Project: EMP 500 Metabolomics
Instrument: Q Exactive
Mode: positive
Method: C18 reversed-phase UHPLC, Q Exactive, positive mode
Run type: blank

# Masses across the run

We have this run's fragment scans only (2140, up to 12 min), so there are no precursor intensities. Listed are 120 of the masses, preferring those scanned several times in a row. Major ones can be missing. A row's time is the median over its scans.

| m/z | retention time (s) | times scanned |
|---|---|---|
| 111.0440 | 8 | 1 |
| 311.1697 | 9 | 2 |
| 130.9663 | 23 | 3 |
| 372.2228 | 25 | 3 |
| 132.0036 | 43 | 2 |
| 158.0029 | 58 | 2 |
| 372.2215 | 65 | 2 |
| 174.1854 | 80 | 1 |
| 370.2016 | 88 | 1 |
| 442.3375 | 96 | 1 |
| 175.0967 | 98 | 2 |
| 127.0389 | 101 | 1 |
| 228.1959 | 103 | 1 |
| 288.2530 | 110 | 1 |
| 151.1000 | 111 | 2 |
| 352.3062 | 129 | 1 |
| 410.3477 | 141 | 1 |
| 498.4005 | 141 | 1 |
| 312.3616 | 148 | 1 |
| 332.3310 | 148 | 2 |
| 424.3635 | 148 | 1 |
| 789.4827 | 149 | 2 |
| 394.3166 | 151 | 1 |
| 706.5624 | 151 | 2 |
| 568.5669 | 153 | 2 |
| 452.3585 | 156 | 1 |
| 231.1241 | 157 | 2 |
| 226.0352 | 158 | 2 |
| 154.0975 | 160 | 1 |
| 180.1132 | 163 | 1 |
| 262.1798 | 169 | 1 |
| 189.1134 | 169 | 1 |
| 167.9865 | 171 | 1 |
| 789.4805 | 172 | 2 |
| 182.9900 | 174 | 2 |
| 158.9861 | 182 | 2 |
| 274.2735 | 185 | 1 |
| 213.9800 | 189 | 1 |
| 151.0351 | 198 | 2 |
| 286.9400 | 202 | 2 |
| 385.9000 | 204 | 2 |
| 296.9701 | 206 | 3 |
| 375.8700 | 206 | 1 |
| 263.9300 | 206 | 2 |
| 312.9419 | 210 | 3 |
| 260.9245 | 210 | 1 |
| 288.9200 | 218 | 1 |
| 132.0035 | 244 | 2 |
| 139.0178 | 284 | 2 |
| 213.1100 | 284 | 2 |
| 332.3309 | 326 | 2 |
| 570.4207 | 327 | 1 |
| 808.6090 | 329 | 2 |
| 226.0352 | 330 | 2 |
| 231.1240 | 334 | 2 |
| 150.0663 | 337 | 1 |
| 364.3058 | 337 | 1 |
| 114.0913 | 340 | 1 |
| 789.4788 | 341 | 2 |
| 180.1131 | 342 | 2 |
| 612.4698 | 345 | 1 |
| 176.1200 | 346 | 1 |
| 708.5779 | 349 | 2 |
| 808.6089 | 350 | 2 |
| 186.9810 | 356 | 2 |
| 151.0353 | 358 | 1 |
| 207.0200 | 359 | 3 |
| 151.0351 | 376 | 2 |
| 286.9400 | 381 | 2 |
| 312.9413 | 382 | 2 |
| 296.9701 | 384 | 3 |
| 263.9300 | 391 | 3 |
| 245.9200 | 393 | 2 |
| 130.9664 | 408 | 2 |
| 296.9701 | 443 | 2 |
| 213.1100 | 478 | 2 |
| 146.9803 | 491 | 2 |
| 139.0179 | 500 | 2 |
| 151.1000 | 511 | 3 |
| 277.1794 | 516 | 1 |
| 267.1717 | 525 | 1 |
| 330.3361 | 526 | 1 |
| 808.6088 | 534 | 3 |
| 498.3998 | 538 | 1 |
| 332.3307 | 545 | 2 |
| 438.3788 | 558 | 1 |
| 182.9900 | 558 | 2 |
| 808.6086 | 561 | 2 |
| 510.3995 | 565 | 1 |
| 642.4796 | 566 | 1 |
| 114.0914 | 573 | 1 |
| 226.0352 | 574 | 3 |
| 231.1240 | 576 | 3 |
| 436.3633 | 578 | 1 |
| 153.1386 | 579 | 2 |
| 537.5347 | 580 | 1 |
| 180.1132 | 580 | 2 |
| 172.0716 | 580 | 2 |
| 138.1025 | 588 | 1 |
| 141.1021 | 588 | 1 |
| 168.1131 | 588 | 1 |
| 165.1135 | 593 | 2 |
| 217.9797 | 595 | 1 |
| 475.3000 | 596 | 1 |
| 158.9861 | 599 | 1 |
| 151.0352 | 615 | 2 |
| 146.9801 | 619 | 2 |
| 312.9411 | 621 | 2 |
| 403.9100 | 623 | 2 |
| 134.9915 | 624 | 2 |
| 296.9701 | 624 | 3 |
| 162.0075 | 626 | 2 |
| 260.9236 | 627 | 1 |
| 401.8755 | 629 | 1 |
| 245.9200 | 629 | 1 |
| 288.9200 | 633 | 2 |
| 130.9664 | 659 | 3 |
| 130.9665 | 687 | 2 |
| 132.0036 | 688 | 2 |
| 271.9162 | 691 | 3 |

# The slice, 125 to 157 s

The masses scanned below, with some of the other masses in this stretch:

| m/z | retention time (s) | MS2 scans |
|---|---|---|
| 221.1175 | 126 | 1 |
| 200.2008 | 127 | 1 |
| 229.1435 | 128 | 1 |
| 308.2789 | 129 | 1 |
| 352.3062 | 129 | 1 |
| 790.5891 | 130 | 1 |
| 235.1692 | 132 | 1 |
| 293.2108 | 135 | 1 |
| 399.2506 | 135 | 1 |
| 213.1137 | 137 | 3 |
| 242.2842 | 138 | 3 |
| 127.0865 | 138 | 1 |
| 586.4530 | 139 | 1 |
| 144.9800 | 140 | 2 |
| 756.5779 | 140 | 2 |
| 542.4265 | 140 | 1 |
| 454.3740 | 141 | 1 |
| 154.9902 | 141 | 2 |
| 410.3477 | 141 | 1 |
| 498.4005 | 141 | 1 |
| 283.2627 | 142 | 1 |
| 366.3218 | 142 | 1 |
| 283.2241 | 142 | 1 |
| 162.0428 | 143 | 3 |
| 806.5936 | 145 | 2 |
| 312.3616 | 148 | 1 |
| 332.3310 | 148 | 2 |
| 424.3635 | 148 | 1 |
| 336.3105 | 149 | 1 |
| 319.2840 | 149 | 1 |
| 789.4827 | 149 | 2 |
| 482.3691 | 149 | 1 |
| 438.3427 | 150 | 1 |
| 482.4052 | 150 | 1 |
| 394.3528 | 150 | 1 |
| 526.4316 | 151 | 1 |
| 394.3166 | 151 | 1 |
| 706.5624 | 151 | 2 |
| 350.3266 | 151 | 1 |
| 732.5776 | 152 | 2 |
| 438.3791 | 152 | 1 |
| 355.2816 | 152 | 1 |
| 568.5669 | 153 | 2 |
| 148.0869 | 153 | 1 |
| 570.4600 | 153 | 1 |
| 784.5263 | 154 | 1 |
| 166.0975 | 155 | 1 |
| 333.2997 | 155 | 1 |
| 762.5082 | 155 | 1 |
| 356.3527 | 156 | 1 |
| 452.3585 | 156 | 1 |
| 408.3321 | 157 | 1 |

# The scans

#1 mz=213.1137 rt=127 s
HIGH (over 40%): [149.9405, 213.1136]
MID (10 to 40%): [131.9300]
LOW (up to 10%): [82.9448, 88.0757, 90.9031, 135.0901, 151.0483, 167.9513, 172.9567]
Reads as inorganic or metal-containing ion.

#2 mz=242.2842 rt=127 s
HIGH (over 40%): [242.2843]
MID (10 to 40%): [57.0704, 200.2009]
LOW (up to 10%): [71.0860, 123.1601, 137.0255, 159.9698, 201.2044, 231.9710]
Ion formula C16H36N+; adduct and structure open.

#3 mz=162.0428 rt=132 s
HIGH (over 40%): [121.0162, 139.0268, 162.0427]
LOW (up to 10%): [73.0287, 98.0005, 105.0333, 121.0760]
Probably not a sample metabolite as such: calcium adduct ion, CaC2H10N4O2+.

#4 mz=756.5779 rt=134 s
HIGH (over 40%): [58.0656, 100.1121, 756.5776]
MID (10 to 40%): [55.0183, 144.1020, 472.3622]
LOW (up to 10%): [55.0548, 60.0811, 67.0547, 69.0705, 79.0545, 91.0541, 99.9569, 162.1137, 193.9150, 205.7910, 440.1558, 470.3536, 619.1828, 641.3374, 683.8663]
Tentative composition C46H78NO7+.
Peaks: 55.0183 C3H3O+; 55.0548 C4H7+; 58.0656 C3H8N+; 60.0811 C3H10N+; 67.0547 C5H7+; 69.0705 C5H9+; 79.0545 C6H7+; 91.0541 C7H7+; 100.1121 C6H14N+; 144.1020 C7H14NO2+; 472.3622 C26H50NO6+; 756.5776 precursor

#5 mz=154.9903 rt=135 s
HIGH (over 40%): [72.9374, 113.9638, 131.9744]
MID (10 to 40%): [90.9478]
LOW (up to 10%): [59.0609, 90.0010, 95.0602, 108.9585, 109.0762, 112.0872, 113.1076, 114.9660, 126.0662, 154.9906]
Reads as inorganic or metal-containing ion.

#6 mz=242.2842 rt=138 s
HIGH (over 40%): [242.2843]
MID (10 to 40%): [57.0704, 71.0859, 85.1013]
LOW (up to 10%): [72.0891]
Ion formula C16H36N+; adduct and structure open. Likely class: Organonitrogen compounds.
Peaks: 57.0704 C4H9+ loss of C12H27N; 71.0859 C5H11+ loss of C11H25N; 85.1013 C6H13+ loss of C10H23N; 242.2843 precursor

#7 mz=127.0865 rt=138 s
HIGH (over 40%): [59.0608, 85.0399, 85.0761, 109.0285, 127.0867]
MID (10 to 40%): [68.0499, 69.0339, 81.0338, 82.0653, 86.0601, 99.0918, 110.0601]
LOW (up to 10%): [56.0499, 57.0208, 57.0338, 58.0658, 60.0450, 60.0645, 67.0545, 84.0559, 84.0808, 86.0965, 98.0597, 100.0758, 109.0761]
Ion formula C6H11N2O+; adduct and structure open.
Peaks: 58.0658 C3H8N+ loss of C3H3NO; 59.0608 C2H7N2+ loss of C4H4O; 60.0450 C2H6NO+ loss of C4H5N; 68.0499 C4H6N+ loss of C2H5NO; 69.0339 C4H5O+ loss of C2H6N2; 81.0338 C5H5O+ loss of CH6N2; 82.0653 C5H8N+ loss of CH3NO; 84.0808 C5H10N+ loss of HNCO; 85.0399 C3H5N2O+ loss of C3H6; 85.0761 C4H9N2+ loss of C2H2O; 86.0601 C4H8NO+ loss of C2H3N; 98.0597 C5H8NO+ loss of CH3N; 99.0918 C5H11N2+ loss of CO; 100.0758 C5H10NO+ loss of HCN; 109.0761 C6H9N2+ loss of H2O; 110.0601 C6H8NO+ loss of NH3; 127.0867 precursor

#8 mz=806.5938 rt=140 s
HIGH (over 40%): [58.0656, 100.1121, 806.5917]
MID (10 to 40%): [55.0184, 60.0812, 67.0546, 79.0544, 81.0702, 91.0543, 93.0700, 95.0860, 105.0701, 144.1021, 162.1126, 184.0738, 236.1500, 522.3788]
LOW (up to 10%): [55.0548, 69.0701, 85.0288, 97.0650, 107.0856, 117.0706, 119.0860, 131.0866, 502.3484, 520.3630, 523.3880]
[M+H]+ of DGTS 40:9, C50H79NO7 (rule-based lipid annotation). Only the total of carbons and double bonds is known.
Peaks: 55.0184 C3H3O+; 55.0548 C4H7+; 58.0656 C3H8N+; 67.0546 C5H7+; 69.0701 C5H9+; 79.0544 C6H7+; 81.0702 C6H9+; 85.0288 C4H5O2+; 91.0543 C7H7+; 93.0700 C7H9+; 95.0860 C7H11+; 97.0650 C6H9O+; 100.1121 C6H14N+; 105.0701 C8H9+; 107.0856 C8H11+; 117.0706 C9H9+; 119.0860 C9H11+; 131.0866 C10H11+; 144.1021 C7H14NO2+; 162.1126 C7H16NO3+; 236.1500 C10H22NO5+; 520.3630 C30H50NO6+; 522.3788 C30H52NO6+; 806.5917 precursor

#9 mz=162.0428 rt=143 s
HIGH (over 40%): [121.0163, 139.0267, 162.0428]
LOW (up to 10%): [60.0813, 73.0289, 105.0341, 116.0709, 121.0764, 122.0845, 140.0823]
Probably not a sample metabolite as such: calcium adduct ion, CaC2H10N4O2+.

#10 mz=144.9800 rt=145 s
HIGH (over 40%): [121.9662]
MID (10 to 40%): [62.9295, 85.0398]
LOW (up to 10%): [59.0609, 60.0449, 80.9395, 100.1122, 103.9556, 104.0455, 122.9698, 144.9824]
Formula: undetermined. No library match.

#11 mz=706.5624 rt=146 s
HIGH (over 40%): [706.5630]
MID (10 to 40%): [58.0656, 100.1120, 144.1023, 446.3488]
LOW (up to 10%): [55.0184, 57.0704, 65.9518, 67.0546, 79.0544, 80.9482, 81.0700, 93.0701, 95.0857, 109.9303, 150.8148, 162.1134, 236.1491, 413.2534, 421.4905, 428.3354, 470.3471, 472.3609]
DGTS or DGTA betaine lipid; DGTS 32:3; C42H75NO7; [M+H]+.
Peaks: 55.0184 C3H3O+; 57.0704 C4H9+; 58.0656 C3H8N+; 67.0546 C5H7+; 79.0544 C6H7+; 81.0700 C6H9+; 93.0701 C7H9+; 95.0857 C7H11+; 100.1120 C6H14N+; 144.1023 C7H14NO2+; 162.1134 C7H16NO3+; 236.1491 C10H22NO5+; 413.2534 C22H37O7+; 428.3354 C24H46NO5+; 446.3488 C24H48NO6+; 470.3471 C26H48NO6+; 472.3609 C26H50NO6+; 706.5630 precursor

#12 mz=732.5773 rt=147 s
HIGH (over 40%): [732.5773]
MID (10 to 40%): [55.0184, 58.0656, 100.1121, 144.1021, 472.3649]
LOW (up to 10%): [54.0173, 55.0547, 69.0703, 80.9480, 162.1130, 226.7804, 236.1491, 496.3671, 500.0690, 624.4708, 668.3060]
Level 3: DGTS 34:4 | C44H77NO7 | [M+H]+. Only the total of carbons and double bonds is known.
Peaks: 55.0184 C3H3O+; 55.0547 C4H7+; 58.0656 C3H8N+; 69.0703 C5H9+; 100.1121 C6H14N+; 144.1021 C7H14NO2+; 162.1130 C7H16NO3+; 236.1491 C10H22NO5+; 472.3649 C26H50NO6+; 732.5773 precursor

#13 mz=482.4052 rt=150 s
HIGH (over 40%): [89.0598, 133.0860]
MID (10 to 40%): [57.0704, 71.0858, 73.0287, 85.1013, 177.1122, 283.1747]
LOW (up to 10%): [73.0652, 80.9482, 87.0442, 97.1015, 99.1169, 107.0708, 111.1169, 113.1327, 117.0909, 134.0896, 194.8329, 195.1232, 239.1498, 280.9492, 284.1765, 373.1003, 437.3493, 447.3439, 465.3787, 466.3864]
Likely formula C25H52O7 ([M+NH4]+, ion C25H56NO7+). Likely class: Organooxygen compounds.
Possible structures for C25H52O7 [M+NH4]+ (probability): CCCCCCCCCCCCCOCCOCCOCCOCCOCCOCCO: 28%; CCCCCCCCCCCC(C)OCCOCCOCCOCCOCCOCCO (in silico): 6%; something else: 66%
Peaks: 57.0704 C4H9+; 71.0858 C5H11+; 73.0287 C3H5O2+; 85.1013 C6H13+; 283.1747 C12H27O7+ loss of C13H29N; 465.3787 C25H53O7+ loss of NH3

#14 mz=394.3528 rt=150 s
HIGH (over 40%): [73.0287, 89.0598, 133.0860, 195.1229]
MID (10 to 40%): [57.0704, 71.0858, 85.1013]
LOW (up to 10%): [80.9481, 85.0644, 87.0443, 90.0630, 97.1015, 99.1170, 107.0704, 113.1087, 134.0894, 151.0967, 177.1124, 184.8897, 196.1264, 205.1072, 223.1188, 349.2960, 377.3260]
Likely formula C21H44O5 ([M+NH4]+, ion C21H48NO5+).
Peaks: 57.0704 C4H9+; 71.0858 C5H11+; 73.0287 C3H5O2+; 85.1013 C6H13+; 107.0704 C4H11O3+; 151.0967 C6H15O4+; 195.1229 C8H19O5+ loss of C13H29N; 349.2960 C19H41O5+ loss of C2H7N; 377.3260 C21H45O5+ loss of NH3

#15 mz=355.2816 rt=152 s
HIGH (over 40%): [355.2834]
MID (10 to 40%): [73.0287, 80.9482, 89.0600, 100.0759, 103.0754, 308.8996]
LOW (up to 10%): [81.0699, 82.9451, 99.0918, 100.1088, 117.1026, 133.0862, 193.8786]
[M+Na]+ of C19H40O4; a weak lead is 2-[2-(2-tridecoxyethoxy)ethoxy]ethanol, CCCCCCCCCCCCCOCCOCCOCCO or something close to it. Likely class: Organooxygen compounds. This ion alone may not settle the call.
Peaks: 73.0287 C3H5O2+; 81.0699 C6H9+; 103.0754 C5H11O2+; 355.2834 precursor

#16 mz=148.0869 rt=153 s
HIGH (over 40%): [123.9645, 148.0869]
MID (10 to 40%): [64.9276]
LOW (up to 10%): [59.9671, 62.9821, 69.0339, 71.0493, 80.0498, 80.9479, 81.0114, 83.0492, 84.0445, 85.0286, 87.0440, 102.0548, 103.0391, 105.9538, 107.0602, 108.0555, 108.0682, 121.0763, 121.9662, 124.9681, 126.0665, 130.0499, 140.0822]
Tentative composition C8H10N3+. Possibly formed in the source.

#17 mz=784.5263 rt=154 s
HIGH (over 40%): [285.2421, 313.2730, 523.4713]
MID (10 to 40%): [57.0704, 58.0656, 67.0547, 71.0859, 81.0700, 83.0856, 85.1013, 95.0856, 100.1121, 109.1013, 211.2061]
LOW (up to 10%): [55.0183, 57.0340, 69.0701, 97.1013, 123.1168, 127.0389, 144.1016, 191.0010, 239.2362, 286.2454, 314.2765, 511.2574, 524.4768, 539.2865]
Ion formula C39H78NO12S+; adduct and structure open. Likely class: Glycerolipids.
Peaks: 55.0183 C3H3O+; 57.0340 C3H5O+; 57.0704 C4H9+; 67.0547 C5H7+; 69.0701 C5H9+; 71.0859 C5H11+; 81.0700 C6H9+; 83.0856 C6H11+; 85.1013 C6H13+; 95.0856 C7H11+; 97.1013 C7H13+; 109.1013 C8H13+; 123.1168 C9H15+; 127.0389 C6H7O3+; 191.0010 C6H7O5S+; 211.2061 C14H27O+; 239.2362 C16H31O+; 285.2421 C17H33O3+; 313.2730 C19H37O3+; 511.2574 C23H43O10S+; 523.4713 C33H63O4+; 539.2865 C25H47O10S+

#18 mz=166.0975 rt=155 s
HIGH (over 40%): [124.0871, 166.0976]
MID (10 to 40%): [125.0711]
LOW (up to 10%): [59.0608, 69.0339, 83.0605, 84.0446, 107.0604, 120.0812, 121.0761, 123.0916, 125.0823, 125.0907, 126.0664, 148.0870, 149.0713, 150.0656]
Ion formula C8H12N3O+; adduct and structure open.
Peaks: 83.0605 C4H7N2+ loss of C4H5NO; 84.0446 C4H6NO+ loss of C4H6N2; 124.0871 C6H10N3+ loss of C2H2O; 125.0711 C6H9N2O+ loss of C2H3N; 148.0870 C8H10N3+ loss of H2O; 149.0713 C8H9N2O+ loss of NH3; 166.0976 precursor

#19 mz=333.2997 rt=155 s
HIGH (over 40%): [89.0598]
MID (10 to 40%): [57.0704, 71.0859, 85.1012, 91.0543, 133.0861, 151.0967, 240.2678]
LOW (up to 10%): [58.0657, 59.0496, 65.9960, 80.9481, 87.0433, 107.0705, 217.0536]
Appears at about the same time as scan 15, and the two masses fit one molecule, C19H40O4, as [M+Na]+ there and [M+H]+ here. [M+H]+ of C19H40O4; a weak lead is 2-[2-(2-tridecoxyethoxy)ethoxy]ethanol, CCCCCCCCCCCCCOCCOCCOCCO or something close to it. Likely class: Organooxygen compounds.
Peaks: 57.0704 C4H9+; 71.0859 C5H11+; 85.1012 C6H13+; 91.0543 C7H7+; 151.0967 C6H15O4+ loss of C13H26

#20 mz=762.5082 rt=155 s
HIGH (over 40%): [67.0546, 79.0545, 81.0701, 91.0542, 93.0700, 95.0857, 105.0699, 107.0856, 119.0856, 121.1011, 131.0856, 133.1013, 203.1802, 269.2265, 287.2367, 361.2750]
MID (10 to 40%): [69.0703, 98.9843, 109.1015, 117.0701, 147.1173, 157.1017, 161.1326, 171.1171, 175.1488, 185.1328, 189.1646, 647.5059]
Tentative composition C43H73NO8P+.
Peaks: 67.0546 C5H7+; 69.0703 C5H9+; 79.0545 C6H7+; 81.0701 C6H9+; 91.0542 C7H7+; 93.0700 C7H9+; 95.0857 C7H11+; 98.9843 H4O4P+; 105.0699 C8H9+; 107.0856 C8H11+; 109.1015 C8H13+; 117.0701 C9H9+; 119.0856 C9H11+; 121.1011 C9H13+; 131.0856 C10H11+; 133.1013 C10H13+; 147.1173 C11H15+; 157.1017 C12H13+; 161.1326 C12H17+; 171.1171 C13H15+; 175.1488 C13H19+; 185.1328 C14H17+; 189.1646 C14H21+; 203.1802 C15H23+; 269.2265 C20H29+; 287.2367 C20H31O+; 361.2750 C23H37O3+; 647.5059 C39H70NO4P+•

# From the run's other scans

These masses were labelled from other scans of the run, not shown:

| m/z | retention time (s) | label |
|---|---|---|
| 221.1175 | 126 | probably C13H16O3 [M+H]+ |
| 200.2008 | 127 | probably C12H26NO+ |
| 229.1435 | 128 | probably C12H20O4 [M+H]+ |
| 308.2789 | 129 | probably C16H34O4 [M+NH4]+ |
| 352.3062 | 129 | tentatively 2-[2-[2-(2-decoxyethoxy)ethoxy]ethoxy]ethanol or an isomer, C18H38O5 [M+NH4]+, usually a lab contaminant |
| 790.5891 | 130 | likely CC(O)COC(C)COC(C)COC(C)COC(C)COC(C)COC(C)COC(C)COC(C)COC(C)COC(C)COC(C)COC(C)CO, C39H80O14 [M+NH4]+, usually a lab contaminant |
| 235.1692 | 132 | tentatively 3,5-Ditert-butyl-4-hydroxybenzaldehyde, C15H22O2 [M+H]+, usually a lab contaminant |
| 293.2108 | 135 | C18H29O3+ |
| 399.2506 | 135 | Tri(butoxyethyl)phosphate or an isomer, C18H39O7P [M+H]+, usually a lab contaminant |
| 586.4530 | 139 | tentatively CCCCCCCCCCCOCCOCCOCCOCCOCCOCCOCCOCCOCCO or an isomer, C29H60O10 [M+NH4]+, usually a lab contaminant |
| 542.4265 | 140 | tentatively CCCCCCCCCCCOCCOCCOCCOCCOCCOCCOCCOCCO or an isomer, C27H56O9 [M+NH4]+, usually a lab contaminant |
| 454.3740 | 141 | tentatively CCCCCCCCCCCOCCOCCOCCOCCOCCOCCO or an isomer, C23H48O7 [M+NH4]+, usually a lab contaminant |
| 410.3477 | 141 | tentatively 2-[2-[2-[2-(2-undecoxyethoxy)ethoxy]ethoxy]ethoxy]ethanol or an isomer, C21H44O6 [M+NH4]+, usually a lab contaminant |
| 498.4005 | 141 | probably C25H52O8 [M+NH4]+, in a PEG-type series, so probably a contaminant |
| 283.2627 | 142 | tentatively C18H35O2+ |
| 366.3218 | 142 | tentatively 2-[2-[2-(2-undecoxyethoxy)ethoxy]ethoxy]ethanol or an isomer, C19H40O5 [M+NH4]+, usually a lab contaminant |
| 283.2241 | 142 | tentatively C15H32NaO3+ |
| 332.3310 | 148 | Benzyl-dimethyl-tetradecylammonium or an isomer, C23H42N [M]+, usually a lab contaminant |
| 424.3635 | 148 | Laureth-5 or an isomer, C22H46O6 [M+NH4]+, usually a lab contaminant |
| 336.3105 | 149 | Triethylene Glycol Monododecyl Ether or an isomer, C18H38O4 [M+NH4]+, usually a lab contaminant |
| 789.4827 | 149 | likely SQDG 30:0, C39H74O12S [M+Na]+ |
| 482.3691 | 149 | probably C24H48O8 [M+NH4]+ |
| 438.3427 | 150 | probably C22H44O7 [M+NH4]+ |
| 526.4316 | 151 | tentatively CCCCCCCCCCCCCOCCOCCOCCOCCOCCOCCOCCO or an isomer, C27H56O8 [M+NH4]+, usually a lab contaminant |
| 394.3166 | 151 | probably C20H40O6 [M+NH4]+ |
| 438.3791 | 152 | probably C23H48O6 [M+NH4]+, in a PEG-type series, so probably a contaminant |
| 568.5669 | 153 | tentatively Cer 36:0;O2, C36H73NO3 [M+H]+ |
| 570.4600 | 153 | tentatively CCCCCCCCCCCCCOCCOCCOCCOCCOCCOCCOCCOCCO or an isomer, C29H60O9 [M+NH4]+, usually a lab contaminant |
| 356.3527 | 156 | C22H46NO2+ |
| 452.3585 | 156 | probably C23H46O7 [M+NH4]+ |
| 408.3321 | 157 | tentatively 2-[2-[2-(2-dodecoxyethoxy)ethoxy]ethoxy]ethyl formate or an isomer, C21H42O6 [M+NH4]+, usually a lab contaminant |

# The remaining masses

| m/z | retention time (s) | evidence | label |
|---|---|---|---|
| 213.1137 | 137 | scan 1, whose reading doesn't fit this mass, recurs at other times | unassigned (perhaps background, or a peak's tail) |
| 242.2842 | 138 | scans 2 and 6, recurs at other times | probably C16H36N+ (perhaps background, or a peak's tail) |
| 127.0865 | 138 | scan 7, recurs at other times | C6H11N2O+ (perhaps background, or a peak's tail) |
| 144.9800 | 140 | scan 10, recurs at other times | unassigned (perhaps background, or a peak's tail) |
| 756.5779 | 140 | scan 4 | tentatively C46H78NO7+ |
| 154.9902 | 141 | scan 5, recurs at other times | probably an inorganic or metal-containing ion (perhaps background, or a peak's tail) |
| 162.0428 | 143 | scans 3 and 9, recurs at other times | probably a calcium adduct ion (perhaps background, or a peak's tail) |
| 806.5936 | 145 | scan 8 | DGTS 40:9, C50H79NO7 [M+H]+ |
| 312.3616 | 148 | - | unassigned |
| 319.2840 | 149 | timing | probably [M+H]+ of the molecule that gives 336.3105 (Triethylene Glycol Monododecyl Ether or an isomer), usually a lab contaminant |
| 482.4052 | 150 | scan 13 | probably C25H52O7 [M+NH4]+, in a PEG-type series, so probably a contaminant |
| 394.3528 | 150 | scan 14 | probably C21H44O5 [M+NH4]+, in a PEG-type series, so probably a contaminant |
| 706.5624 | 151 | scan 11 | DGTS 32:3, C42H75NO7 [M+H]+ |
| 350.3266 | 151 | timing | probably [M+NH4]+ of the molecule that gives 333.2997 (tentatively 2-[2-(2-tridecoxyethoxy)ethoxy]ethanol or an isomer), usually a lab contaminant |
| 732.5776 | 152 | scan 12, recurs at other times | DGTS 34:4, C44H77NO7 [M+H]+ (perhaps background, or a peak's tail) |
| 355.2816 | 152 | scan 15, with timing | probably [M+Na]+ of the molecule that gives 333.2997 (tentatively 2-[2-(2-tridecoxyethoxy)ethoxy]ethanol or an isomer), usually a lab contaminant |
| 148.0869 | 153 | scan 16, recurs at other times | tentatively C8H10N3+ (perhaps background, or a peak's tail) |
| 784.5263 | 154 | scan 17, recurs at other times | C39H78NO12S+ (perhaps background, or a peak's tail) |
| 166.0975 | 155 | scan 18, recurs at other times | C8H12N3O+ (perhaps background, or a peak's tail) |
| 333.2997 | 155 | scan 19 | tentatively 2-[2-(2-tridecoxyethoxy)ethoxy]ethanol or an isomer, C19H40O4 [M+H]+, usually a lab contaminant |
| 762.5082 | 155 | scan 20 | tentatively C43H73NO8P+ |

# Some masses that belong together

- At 149 s, 2 masses probably come from one molecule, Triethylene Glycol Monododecyl Ether or an isomer (C18H38O4), usually a lab contaminant: 336.3105 [M+NH4]+ and 319.2840 [M+H]+.
- At 155 s, 3 masses probably come from one molecule, tentatively 2-[2-(2-tridecoxyethoxy)ethoxy]ethanol or an isomer (C19H40O4), usually a lab contaminant: 333.2997 [M+H]+, 355.2816 [M+Na]+ and 350.3266 [M+NH4]+.